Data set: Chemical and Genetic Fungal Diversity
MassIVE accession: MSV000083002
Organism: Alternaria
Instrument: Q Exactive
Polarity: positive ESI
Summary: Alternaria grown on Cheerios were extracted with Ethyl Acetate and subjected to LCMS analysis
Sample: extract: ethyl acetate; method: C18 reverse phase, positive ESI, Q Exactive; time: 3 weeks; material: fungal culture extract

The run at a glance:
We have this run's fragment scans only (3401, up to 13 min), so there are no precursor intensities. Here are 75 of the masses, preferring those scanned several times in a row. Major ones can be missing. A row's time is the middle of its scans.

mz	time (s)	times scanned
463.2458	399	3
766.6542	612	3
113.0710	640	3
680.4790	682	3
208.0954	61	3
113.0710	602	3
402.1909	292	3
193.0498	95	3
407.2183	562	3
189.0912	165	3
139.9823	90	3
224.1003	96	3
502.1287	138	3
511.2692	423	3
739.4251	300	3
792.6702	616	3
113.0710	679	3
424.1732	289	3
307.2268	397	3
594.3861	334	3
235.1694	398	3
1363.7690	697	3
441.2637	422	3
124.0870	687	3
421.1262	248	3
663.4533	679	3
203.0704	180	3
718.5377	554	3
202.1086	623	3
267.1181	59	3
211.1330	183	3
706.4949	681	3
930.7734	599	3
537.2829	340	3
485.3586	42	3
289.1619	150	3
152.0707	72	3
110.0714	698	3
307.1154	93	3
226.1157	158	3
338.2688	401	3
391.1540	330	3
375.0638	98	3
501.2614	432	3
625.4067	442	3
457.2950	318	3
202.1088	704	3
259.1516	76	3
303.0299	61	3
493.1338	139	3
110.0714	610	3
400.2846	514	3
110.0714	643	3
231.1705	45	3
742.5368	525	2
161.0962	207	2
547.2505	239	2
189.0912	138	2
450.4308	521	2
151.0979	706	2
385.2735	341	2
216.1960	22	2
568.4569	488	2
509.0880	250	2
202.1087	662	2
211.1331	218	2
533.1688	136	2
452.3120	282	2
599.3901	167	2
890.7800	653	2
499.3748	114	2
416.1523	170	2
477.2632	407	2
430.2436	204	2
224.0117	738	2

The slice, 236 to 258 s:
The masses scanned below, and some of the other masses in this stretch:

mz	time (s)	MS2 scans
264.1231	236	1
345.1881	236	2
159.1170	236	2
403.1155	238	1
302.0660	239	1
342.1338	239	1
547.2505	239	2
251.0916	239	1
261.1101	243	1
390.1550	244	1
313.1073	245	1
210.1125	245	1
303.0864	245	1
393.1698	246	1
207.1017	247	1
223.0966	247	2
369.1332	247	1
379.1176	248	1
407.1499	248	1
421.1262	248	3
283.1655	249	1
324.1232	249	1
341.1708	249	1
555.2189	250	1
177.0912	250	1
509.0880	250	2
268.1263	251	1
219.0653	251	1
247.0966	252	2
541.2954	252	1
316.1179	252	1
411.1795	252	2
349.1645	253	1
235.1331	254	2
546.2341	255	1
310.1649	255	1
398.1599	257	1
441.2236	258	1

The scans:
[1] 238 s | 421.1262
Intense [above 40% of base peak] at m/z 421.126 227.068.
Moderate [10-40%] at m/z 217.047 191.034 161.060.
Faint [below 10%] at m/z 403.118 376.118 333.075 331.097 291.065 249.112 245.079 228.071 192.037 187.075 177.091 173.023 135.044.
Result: Best ion formula, uncertain: C22H22NaO7+. (p = 0.51)

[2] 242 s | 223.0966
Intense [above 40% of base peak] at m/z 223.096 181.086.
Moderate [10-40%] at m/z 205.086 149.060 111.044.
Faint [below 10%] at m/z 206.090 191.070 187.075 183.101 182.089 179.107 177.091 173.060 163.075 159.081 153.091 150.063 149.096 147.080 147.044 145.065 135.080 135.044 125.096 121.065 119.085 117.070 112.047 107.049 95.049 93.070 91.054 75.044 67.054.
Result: Composition C12H15O4+; not identified further. (p = 1.00)

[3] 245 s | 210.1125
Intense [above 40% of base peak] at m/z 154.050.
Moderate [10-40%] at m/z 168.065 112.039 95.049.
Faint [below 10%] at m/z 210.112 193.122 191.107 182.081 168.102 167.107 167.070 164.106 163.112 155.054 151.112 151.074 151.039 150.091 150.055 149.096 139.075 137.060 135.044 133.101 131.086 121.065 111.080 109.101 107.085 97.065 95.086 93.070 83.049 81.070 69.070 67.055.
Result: C11H16NO3+; most likely C11H15NO3 as [M+H]+. No structure assigned. (p = 0.77)

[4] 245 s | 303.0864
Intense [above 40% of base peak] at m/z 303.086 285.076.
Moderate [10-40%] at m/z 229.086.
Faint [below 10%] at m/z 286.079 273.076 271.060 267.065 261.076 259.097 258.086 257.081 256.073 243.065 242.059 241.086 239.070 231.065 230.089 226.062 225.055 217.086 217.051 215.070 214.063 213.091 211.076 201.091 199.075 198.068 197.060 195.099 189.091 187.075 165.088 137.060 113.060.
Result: Composition C16H15O6+; not identified further. (p = 1.00)

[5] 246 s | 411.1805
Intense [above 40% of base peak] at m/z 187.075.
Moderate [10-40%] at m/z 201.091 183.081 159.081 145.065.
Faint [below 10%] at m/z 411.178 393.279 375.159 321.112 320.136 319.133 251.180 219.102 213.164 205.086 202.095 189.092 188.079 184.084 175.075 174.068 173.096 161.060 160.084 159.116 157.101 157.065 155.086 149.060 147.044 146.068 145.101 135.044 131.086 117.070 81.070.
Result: Best ion formula, uncertain: C24H27O6+. (p = 0.83)

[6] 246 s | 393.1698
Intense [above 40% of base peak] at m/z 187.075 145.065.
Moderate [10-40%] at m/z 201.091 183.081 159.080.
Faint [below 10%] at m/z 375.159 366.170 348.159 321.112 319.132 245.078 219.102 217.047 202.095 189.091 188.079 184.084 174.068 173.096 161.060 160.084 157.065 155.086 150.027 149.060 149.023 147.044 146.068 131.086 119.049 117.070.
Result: Best ion formula, uncertain: C24H25O5+. (p = 0.82)

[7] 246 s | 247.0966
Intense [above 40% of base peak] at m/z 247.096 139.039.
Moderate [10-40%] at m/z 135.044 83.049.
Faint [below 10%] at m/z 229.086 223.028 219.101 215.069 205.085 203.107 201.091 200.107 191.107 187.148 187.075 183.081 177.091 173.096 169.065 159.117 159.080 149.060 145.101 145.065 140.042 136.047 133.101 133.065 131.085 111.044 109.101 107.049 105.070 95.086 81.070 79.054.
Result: Composition C14H15O4+; not identified further. (p = 1.00).
Possible structures (probability): 7% COc1cc(-c2c(C)cccc2O)oc(=O)c1C as [M+H]+ (in silico) | 6% Infectopyrone, COc1cc(C(C)=CC(C)=CC(=O)O)oc(=O)c1C as [M+H-H2O]+ | 3% COc1cc(=O)oc(C=CC=CC=CC=O)c1C as [M+H]+ (in silico) | 84% none of these

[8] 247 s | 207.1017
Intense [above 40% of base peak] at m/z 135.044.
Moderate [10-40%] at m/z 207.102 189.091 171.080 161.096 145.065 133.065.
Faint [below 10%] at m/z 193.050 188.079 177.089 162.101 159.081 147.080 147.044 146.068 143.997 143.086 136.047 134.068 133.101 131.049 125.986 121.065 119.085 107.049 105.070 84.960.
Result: Level 3: related to the [M+H]+ ion of 8-hydroxy-3-[(2S)-2-hydroxypropyl]-6-methoxyisochromen-1-one, COc1cc(O)c2c(=O)oc(CC(C)O)cc2c1, with -CO2 (-43.9898 Da). So [M+H]+ of C12H14O3. Treat the relationship as a lead only.

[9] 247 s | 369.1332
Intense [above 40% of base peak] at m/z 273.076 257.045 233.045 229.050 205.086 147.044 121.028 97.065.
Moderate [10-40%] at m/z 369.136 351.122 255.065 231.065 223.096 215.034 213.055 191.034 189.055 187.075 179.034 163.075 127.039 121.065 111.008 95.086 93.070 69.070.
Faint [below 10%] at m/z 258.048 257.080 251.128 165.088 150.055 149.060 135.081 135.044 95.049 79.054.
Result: C21H21O6+; most likely C21H20O6 as [M+H]+. No structure assigned. (p = 0.93)

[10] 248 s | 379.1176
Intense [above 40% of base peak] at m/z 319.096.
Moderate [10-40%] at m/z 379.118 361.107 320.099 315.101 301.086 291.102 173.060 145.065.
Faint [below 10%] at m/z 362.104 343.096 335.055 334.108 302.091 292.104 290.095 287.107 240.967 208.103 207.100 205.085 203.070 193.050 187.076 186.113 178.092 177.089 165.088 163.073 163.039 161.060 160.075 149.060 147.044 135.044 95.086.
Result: Composition C22H19O6+; not identified further. (p = 1.00)

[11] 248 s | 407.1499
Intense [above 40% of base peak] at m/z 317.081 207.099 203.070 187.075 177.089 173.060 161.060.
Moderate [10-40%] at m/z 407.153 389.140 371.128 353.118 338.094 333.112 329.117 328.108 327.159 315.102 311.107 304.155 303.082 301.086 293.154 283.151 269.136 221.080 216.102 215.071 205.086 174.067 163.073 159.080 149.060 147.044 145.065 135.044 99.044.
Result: Neutral losses: H2O to 389.140, 2 H2O to 371.128, 3 H2O to 353.118. Best ion formula, uncertain: C24H23O6+. A better scan would help confirm this. (p = 0.73)

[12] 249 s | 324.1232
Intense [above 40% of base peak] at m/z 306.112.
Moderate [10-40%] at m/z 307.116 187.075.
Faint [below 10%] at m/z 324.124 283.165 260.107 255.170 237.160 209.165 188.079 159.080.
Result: Composition C19H18NO4+; not identified further. (p = 1.00)

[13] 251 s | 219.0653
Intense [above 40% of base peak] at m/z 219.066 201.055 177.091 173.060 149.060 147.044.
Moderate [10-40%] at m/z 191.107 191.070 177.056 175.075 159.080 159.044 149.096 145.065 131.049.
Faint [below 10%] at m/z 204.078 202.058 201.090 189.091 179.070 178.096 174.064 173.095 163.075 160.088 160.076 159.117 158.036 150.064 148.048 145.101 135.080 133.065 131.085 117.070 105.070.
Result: Neutral losses: H2O to 201.055, CO2 to 175.075, CH2O2 to 173.060, C2H2O3 to 145.065. Composition C12H11O4+; not identified further. (p = 1.00)

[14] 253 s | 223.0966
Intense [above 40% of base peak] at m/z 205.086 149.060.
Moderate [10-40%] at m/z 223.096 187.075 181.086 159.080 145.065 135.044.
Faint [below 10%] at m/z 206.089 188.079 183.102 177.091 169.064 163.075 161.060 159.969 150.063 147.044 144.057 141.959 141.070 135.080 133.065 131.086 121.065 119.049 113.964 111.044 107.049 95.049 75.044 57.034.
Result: Composition C12H15O4+; not identified further. (p = 1.00)

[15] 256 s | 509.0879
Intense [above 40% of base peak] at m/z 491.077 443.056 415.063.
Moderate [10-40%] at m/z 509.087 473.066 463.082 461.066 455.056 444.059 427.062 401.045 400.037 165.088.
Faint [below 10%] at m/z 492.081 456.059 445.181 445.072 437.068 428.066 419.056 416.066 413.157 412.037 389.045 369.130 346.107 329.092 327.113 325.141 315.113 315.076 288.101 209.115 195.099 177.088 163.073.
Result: Reads as iron adduct ion (FeC17H29N2O10S+). (p = 0.67)

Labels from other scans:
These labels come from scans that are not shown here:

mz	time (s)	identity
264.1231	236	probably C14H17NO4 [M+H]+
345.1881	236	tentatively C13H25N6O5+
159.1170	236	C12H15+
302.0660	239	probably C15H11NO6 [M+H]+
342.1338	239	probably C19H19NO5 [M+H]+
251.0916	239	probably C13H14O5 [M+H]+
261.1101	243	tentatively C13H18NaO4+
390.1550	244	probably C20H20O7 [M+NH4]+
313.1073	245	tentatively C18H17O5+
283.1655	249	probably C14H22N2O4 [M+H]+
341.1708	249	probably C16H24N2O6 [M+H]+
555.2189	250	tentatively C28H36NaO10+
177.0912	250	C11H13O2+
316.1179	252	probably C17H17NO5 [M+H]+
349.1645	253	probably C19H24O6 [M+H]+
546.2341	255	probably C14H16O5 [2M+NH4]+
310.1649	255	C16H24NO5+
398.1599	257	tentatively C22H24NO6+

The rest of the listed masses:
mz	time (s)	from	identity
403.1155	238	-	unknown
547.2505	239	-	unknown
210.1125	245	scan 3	probably C11H15NO3 [M+H]+
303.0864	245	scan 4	C16H15O6+
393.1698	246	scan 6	tentatively C24H25O5+
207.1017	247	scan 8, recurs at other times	probably C12H14O3 [M+H]+ (perhaps background, or a peak's tail)
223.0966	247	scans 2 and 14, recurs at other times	C12H15O4+ (perhaps background, or a peak's tail)
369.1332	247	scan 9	probably C21H20O6 [M+H]+
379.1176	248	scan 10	C22H19O6+
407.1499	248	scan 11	tentatively C24H23O6+
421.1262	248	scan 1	tentatively C22H22NaO7+
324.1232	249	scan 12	C19H18NO4+
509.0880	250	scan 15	probably an iron adduct ion
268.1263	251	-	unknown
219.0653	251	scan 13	C12H11O4+
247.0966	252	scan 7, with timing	probably [M+H-H2O]+ of the molecule that gives 546.2341 (C14H16O5)
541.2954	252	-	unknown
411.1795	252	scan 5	tentatively C24H27O6+
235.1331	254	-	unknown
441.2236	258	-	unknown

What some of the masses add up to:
- At 255 s, 2 masses probably come from one molecule, C14H16O5: 546.2341 [2M+NH4]+ and 247.0966 [M+H-H2O]+.